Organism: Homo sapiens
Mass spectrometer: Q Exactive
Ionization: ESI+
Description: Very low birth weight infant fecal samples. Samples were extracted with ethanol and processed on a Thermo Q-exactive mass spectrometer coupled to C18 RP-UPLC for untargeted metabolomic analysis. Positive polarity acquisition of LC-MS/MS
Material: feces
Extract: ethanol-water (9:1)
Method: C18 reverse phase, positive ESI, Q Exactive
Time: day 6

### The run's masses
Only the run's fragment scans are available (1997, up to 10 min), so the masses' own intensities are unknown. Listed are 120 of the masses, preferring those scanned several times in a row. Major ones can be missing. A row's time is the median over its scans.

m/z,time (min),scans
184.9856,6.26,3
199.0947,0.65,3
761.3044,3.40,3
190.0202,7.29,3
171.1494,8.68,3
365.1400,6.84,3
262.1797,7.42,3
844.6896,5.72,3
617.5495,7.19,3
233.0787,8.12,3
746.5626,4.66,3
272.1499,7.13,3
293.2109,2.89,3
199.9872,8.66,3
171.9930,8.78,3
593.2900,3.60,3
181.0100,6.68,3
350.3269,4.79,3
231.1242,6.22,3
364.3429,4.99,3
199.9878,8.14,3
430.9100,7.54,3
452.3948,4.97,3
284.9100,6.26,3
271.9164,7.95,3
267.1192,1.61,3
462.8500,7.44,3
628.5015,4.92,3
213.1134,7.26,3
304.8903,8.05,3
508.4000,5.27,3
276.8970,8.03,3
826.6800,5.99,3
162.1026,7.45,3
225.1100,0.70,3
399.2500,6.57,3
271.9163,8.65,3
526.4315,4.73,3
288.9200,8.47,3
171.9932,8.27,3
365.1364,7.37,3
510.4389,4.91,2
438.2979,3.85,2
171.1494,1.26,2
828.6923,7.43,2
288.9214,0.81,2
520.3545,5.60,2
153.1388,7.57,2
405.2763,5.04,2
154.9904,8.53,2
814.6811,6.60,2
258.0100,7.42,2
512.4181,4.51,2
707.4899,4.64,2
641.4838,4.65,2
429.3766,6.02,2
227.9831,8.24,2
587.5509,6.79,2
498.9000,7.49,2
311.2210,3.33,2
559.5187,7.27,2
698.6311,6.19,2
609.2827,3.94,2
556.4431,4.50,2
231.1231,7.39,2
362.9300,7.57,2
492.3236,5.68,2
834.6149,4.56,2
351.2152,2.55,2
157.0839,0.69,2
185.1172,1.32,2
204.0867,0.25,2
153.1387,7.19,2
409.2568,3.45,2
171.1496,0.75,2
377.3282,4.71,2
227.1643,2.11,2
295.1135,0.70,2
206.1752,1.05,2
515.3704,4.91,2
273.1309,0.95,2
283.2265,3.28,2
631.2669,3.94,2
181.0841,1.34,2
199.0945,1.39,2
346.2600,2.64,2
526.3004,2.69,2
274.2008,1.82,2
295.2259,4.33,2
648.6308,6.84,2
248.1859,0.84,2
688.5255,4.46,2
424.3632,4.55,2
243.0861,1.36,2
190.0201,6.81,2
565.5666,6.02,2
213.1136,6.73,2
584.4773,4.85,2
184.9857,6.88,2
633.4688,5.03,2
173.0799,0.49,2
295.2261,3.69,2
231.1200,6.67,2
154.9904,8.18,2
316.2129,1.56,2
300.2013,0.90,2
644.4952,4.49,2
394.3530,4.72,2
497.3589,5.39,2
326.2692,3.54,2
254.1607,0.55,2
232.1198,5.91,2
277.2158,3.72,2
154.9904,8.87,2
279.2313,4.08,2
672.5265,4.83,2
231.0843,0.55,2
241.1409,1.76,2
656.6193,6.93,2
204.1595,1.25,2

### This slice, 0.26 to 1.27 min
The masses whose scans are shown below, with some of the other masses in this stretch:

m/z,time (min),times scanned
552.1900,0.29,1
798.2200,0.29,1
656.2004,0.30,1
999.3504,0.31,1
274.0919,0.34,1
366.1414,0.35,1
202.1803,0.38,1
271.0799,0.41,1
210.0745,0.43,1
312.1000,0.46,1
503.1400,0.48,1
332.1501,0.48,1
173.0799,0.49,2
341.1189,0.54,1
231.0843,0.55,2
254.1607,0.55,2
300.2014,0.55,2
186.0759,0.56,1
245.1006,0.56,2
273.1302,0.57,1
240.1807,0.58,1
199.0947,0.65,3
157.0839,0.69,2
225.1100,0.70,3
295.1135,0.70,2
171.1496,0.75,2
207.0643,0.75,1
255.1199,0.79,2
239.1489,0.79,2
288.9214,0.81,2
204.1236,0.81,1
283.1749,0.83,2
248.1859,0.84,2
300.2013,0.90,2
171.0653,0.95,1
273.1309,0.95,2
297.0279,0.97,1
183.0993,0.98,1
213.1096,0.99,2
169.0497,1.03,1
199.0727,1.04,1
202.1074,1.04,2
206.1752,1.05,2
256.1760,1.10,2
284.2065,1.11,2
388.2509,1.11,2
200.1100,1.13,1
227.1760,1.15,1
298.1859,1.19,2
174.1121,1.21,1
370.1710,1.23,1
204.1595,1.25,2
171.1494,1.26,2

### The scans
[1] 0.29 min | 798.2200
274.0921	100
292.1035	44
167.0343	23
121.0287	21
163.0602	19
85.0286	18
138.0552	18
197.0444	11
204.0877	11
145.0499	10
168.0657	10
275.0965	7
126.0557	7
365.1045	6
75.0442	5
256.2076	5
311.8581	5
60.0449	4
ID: Small ions: 126.0557 C6H8NO2+, 85.0286 C4H5O2+, 75.0442 C3H7O2+. Formula: undetermined. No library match.

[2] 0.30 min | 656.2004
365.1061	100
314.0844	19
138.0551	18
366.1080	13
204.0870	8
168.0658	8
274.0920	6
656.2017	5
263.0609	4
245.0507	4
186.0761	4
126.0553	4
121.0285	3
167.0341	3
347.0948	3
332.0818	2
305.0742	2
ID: Glycan 3'-Sialyllactose, CC(=O)NC1C(O)CC(OC2C(O)C(CO)OC(OC3C(CO)OC(O)C(O)C3O)C2O)(C(=O)O)OC1C(O)C(O)CO or a close isomer (C23H39NO19, [M+Na]+). Likely class: Organooxygen compounds.
Annotated peaks: 656.2017 = C23H39NNaO19+ (precursor); 314.0844 = C11H17NNaO8+; 263.0609 = C6H15O11+; 204.0870 = C8H14NO5+; 168.0658 = C8H10NO3+; 138.0551 = C7H8NO2+
Ranked candidates for C23H39NO19 [M+Na]+: Glycan 3'-Sialyllactose, CC(=O)NC1C(O)CC(OC2C(O)C(CO)OC(OC3C(CO)OC(O)C(O)C3O)C2O)(C(=O)O)OC1C(O)C(O)CO (0.05); CC(=O)NC1C(O)CC(OCC2OC(OC(C(O)CO)C(O)C(O)C=O)C(O)C(O)C2O)(C(=O)O)OC1C(O)C(O)CO (0.05); CC(=O)NC1C(O)CC(OC2C(CO)OC(OC3C(CO)OC(O)C(O)C3O)C(O)C2O)(C(=O)O)OC1C(O)C(O)CO (0.04); CC(=O)NC1C(O)CC(OC2C(O)C(CO)OC(OCC3OC(O)C(O)C(O)C3O)C2O)(C(=O)O)OC1C(O)C(O)CO (0.03); other (0.83)

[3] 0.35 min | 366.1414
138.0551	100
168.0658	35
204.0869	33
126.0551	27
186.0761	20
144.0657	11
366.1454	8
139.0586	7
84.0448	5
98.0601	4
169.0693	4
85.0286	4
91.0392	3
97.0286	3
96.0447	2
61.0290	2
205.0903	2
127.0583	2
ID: Ion formula C14H24NO10+; adduct and structure open. Likely class: Organooxygen compounds. Possibly formed in the source.
Annotated peaks: 204.0869 = C8H14NO5+; 186.0761 = C8H12NO4+; 168.0658 = C8H10NO3+; 144.0657 = C6H10NO3+; 138.0551 = C7H8NO2+; 126.0551 = C6H8NO2+; 84.0448 = C4H6NO+

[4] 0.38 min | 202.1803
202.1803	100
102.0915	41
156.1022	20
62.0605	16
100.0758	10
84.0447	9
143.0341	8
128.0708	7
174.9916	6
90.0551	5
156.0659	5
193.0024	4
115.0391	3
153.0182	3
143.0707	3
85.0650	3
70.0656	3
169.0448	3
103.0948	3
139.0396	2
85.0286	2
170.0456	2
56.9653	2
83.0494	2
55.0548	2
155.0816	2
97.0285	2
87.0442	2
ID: Ion formula C11H24NO2+; adduct and structure open.
Annotated peaks: 202.1803 = C11H24NO2+ (precursor); 102.0915 = C5H12NO+; 100.0758 = C5H10NO+; 90.0551 = C3H8NO2+; 87.0442 = C4H7O2+; 85.0650 = C5H9O+; 85.0286 = C4H5O2+; 84.0447 = C4H6NO+; 83.0494 = C5H7O+; 70.0656 = C4H8N+; 62.0605 = C2H8NO+; 55.0548 = C4H7+

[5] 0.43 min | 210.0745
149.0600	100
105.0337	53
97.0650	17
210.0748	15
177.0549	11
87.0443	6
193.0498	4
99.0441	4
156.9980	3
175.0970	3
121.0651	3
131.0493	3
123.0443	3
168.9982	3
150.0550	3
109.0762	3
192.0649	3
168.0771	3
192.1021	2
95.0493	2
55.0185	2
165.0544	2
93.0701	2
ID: Best ion formula, uncertain: C8H13NNaO4+. Another ion of the same compound would help confirm this. Some main peaks are unassigned, so the spectrum may be mixed.

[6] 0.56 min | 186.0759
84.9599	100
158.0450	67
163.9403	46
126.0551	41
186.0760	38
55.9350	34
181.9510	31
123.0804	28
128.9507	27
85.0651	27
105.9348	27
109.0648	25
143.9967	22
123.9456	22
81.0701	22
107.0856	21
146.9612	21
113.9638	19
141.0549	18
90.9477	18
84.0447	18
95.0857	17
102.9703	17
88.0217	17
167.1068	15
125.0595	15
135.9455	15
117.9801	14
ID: Best ion formula, uncertain: C8H12NO4+. Some main peaks are unassigned, so the spectrum may be mixed.

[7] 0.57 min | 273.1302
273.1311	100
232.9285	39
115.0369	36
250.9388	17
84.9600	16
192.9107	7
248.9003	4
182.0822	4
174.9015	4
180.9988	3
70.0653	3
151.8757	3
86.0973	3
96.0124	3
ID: Ion formula C11H22NaO6+; adduct and structure open. A better scan would help confirm this.

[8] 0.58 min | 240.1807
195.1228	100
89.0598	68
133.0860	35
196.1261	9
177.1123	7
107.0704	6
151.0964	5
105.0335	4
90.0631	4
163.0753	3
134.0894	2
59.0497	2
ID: [M+NH4]+ of C10H22O5, probably 3,6,9,12-Tetraoxatetradecan-1-ol, CCOCCOCCOCCOCCO. Likely class: Organooxygen compounds.
Annotated peaks: 195.1228 = C8H19O5+ (C2H7N lost); 177.1123 = C8H17O4+; 151.0964 = C6H15O4+ (C4H11NO lost); 107.0704 = C4H11O3+; 89.0598 = C4H9O2+
Ranked candidates for C10H22O5 [M+NH4]+: 3,6,9,12-Tetraoxatetradecan-1-ol, CCOCCOCCOCCOCCO (0.73); other (0.27)

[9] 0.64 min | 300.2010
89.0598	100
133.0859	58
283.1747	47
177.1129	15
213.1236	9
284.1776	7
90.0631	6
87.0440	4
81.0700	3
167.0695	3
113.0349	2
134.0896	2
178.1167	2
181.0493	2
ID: C12H26O7, seen as [M+NH4]+; assigned to Hexaethylene glycol, OCCOCCOCCOCCOCCOCCO. Likely class: Organooxygen compounds.
Annotated peaks: 283.1747 = C12H27O7+ (NH3 lost); 133.0859 = C6H13O3+; 89.0598 = C4H9O2+
Ranked candidates for C12H26O7 [M+NH4]+: Hexaethylene glycol, OCCOCCOCCOCCOCCOCCO (0.92); other (0.08)

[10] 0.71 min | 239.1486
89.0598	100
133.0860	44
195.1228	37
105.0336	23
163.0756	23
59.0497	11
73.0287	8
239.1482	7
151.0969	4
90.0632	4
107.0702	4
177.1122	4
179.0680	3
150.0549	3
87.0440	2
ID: Ion formula C10H23O6+; adduct and structure open. Likely class: Organooxygen compounds. Possibly formed in the source.
Annotated peaks: 239.1482 = C10H23O6+ (precursor); 195.1228 = C8H19O5+ (C2H4O lost); 133.0860 = C6H13O3+; 105.0336 = C7H5O+; 89.0598 = C4H9O2+; 73.0287 = C3H5O2+; 59.0497 = C3H7O+

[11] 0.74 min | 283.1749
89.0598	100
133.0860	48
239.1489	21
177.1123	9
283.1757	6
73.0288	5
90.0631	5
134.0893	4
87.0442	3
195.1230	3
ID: C12H26O7, seen as [M+H]+. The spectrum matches Hexaethylene glycol, OCCOCCOCCOCCOCCOCCO (MSI level 2). (Organic oxygen compounds > Organooxygen compounds).
Annotated peaks: 283.1757 = C12H27O7+ (precursor); 239.1489 = C10H23O6+ (C2H4O lost); 195.1230 = C8H19O5+ (C4H8O2 lost); 177.1123 = C8H17O4+; 133.0860 = C6H13O3+; 89.0598 = C4H9O2+; 87.0442 = C4H7O2+

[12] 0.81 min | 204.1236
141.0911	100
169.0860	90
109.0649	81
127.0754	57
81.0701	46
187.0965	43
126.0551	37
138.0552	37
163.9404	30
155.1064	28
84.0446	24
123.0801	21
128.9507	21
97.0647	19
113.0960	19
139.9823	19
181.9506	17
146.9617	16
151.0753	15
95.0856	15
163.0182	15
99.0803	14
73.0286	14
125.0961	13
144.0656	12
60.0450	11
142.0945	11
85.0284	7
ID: Ion formula C9H18NO4+; adduct and structure open.
Annotated peaks: 187.0965 = C9H15O4+ (NH3 lost); 169.0860 = C9H13O3+ (H2O + NH3 lost); 151.0753 = C9H11O2+ (2 H2O + NH3 lost); 141.0911 = C8H13O2+ (CH5NO2 lost); 127.0754 = C7H11O2+ (C2H7NO2 lost); 125.0961 = C8H13O+ (CH5NO3 lost); 123.0801 = C8H11O+; 113.0960 = C7H13O+ (C2H5NO3 lost); 109.0649 = C7H9O+; 99.0803 = C6H11O+; 97.0647 = C6H9O+; 95.0856 = C7H11+; 85.0284 = C4H5O2+; 81.0701 = C6H9+; 73.0286 = C3H5O2+

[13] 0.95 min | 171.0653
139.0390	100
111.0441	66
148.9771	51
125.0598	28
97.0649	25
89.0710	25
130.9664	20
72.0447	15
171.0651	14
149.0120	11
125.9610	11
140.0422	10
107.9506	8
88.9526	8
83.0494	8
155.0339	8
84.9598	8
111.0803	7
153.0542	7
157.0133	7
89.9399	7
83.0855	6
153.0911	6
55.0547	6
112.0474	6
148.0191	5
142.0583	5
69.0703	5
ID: C8H11O4+; most likely C8H10O4 as [M+H]+. No structure assigned.
Annotated peaks: 171.0651 = C8H11O4+ (precursor); 155.0339 = C7H7O4+ (CH4 lost); 153.0542 = C8H9O3+ (H2O lost); 139.0390 = C7H7O3+ (CH4O lost); 125.0598 = C7H9O2+ (CH2O2 lost); 111.0441 = C6H7O2+ (C2H4O2 lost); 97.0649 = C6H9O+ (C2H2O3 lost); 83.0855 = C6H11+ (C2O4 lost); 83.0494 = C5H7O+ (C3H4O3 lost); 69.0703 = C5H9+; 55.0547 = C4H7+

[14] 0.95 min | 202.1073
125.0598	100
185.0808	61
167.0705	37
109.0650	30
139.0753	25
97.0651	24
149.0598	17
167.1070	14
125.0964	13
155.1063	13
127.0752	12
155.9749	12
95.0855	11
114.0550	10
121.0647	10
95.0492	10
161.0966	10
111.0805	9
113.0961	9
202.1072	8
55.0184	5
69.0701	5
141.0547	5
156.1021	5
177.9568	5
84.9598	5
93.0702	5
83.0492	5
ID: Ion formula C9H16NO4+; adduct and structure open.
Annotated peaks: 202.1072 = C9H16NO4+ (precursor); 185.0808 = C9H13O4+ (NH3 lost); 167.0705 = C9H11O3+ (H2O + NH3 lost); 156.1021 = C8H14NO2+ (CH2O2 lost); 149.0598 = C9H9O2+ (2 H2O + NH3 lost); 141.0547 = C7H9O3+ (C2H7NO lost); 139.0753 = C8H11O2+ (CH5NO2 lost); 127.0752 = C7H11O2+ (C2H5NO2 lost); 125.0964 = C8H13O+ (CH3NO3 lost); 125.0598 = C7H9O2+ (C2H7NO2 lost); 121.0647 = C8H9O+; 113.0961 = C7H13O+ (C2H3NO3 lost); 111.0805 = C7H11O+ (C2H5NO3 lost); 109.0650 = C7H9O+ (C2H7NO3 lost); 97.0651 = C6H9O+; 95.0855 = C7H11+; 95.0492 = C6H7O+; 93.0702 = C7H9+; 83.0492 = C5H7O+; 69.0701 = C5H9+; 55.0184 = C3H3O+

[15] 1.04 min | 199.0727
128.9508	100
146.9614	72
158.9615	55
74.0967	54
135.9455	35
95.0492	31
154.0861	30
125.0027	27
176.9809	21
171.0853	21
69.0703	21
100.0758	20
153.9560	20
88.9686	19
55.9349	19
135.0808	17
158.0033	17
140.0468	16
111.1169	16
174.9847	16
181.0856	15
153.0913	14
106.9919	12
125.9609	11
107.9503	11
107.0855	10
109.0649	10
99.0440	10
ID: Best ion formula, uncertain: C11H12NaO2+. Another ion of the same compound would help confirm this. Some main peaks are unassigned, so the spectrum may be mixed.

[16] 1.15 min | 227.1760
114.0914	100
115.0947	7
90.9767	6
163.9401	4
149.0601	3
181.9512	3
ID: Ion formula C12H23N2O2+; adduct and structure open.
Annotated peaks: 114.0914 = C6H12NO+

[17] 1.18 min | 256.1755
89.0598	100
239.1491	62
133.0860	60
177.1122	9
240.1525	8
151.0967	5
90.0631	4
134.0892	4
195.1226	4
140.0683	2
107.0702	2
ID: C10H22O6, seen as [M+NH4]+; assigned to pentaethylene glycol, OCCOCCOCCOCCOCCO. Likely class: Organooxygen compounds.
Annotated peaks: 239.1491 = C10H23O6+ (NH3 lost); 177.1122 = C8H17O4+; 151.0967 = C6H15O4+; 133.0860 = C6H13O3+; 89.0598 = C4H9O2+
Ranked candidates for C10H22O6 [M+NH4]+: pentaethylene glycol, OCCOCCOCCOCCOCCO (0.91); other (0.09)

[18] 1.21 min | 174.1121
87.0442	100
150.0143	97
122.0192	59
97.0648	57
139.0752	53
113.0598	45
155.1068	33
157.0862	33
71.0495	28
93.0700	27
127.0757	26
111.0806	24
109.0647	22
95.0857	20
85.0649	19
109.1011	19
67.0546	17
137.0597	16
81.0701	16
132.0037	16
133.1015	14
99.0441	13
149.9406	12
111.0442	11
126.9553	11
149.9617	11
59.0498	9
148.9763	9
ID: C8H16NO3+; most likely C8H12O3 as [M+NH4]+. No structure assigned.
Annotated peaks: 157.0862 = C8H13O3+ (NH3 lost); 139.0752 = C8H11O2+ (H2O + NH3 lost); 127.0757 = C7H11O2+ (CH5NO lost); 113.0598 = C6H9O2+ (C2H7NO lost); 111.0806 = C7H11O+ (CH5NO2 lost); 111.0442 = C6H7O2+; 109.0647 = C7H9O+; 99.0441 = C5H7O2+ (C3H9NO lost); 97.0648 = C6H9O+ (C2H7NO2 lost); 95.0857 = C7H11+ (CH5NO3 lost); 93.0700 = C7H9+; 87.0442 = C4H7O2+ (C4H9NO lost); 85.0649 = C5H9O+ (C3H7NO2 lost); 81.0701 = C6H9+ (C2H7NO3 lost); 71.0495 = C4H7O+; 67.0546 = C5H7+; 59.0498 = C3H7O+

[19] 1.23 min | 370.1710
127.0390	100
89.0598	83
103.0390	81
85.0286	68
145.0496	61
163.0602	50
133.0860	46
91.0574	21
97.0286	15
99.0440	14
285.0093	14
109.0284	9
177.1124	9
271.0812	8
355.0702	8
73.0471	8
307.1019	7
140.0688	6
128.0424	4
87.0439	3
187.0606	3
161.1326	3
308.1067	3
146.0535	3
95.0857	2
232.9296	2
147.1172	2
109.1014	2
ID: C14H28NO10+; most likely C14H24O10 as [M+NH4]+. No structure assigned. Likely class: Saccharolipids.
Annotated peaks: 307.1019 = C12H19O9+; 271.0812 = C12H15O7+; 177.1124 = C8H17O4+; 163.0602 = C6H11O5+; 145.0496 = C6H9O4+; 133.0860 = C6H13O3+; 127.0390 = C6H7O3+; 109.0284 = C6H5O2+; 103.0390 = C4H7O3+; 99.0440 = C5H7O2+; 97.0286 = C5H5O2+; 89.0598 = C4H9O2+; 85.0286 = C4H5O2+
Ranked candidates for C14H24O10 [M+NH4]+: CCOC1OC(COC(=O)CC(C)(O)CC(=O)O)C(O)C(O)C1O (0.06); CCOC1OC(CO)C(OC(=O)CC(C)(O)CC(=O)O)C(O)C1O (0.04); other (0.90)

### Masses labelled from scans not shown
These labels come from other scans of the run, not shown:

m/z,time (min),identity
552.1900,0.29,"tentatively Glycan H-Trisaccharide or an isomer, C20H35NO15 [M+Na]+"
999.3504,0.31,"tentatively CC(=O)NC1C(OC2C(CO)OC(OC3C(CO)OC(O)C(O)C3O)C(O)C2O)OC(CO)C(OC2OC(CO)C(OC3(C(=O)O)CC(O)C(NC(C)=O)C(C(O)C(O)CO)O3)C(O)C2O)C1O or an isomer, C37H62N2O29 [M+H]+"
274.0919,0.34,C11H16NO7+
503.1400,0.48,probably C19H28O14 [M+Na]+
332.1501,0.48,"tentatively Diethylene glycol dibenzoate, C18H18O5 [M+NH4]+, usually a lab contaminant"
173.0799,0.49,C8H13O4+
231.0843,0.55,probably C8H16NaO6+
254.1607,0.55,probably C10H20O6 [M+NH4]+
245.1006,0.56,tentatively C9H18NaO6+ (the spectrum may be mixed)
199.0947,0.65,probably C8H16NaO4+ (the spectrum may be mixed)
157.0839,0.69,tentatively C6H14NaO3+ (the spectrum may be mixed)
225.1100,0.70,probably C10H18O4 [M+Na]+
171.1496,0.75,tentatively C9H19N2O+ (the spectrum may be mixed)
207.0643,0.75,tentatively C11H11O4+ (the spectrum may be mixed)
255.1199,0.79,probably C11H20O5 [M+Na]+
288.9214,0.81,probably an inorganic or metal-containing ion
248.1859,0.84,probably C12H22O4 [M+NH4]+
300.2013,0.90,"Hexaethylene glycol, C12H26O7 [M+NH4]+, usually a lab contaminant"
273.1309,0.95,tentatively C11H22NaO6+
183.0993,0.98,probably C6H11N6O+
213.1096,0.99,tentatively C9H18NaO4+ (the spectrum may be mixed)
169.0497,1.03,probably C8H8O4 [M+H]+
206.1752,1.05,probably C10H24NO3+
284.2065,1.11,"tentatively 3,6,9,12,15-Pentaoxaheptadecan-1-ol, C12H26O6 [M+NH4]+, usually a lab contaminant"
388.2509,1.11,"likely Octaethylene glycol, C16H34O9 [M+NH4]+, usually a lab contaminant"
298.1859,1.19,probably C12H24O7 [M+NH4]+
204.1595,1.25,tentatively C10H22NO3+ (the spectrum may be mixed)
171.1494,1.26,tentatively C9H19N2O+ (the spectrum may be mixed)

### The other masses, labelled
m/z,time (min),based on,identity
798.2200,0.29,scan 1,not assigned
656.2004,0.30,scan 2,"Glycan 3'-Sialyllactose or an isomer, C23H39NO19 [M+Na]+"
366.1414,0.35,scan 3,C14H24NO10+
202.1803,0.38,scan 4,C11H24NO2+
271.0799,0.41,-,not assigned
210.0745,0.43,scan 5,tentatively C8H13NNaO4+ (the spectrum may be mixed)
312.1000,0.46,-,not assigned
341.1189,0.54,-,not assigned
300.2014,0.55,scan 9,"Hexaethylene glycol, C12H26O7 [M+NH4]+, usually a lab contaminant"
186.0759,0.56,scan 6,tentatively C8H12NO4+ (the spectrum may be mixed)
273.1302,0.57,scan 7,probably C11H22NaO6+
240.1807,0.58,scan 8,"likely 3,6,9,12-Tetraoxatetradecan-1-ol, C10H22O5 [M+NH4]+, usually a lab contaminant"
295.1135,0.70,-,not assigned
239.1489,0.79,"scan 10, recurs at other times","C10H23O6+ (perhaps background, or a peak's tail)"
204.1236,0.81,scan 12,C9H18NO4+
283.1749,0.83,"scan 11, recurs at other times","putatively Hexaethylene glycol, C12H26O7 [M+H]+, usually a lab contaminant (perhaps background, or a peak's tail)"
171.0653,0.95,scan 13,probably C8H10O4 [M+H]+
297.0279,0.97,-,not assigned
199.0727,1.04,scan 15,tentatively C11H12NaO2+ (the spectrum may be mixed)
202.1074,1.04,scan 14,C9H16NO4+
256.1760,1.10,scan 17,"pentaethylene glycol, C10H22O6 [M+NH4]+, usually a lab contaminant"
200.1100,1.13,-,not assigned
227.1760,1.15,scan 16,C12H23N2O2+
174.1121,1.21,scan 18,probably C8H12O3 [M+NH4]+
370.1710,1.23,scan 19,probably C14H24O10 [M+NH4]+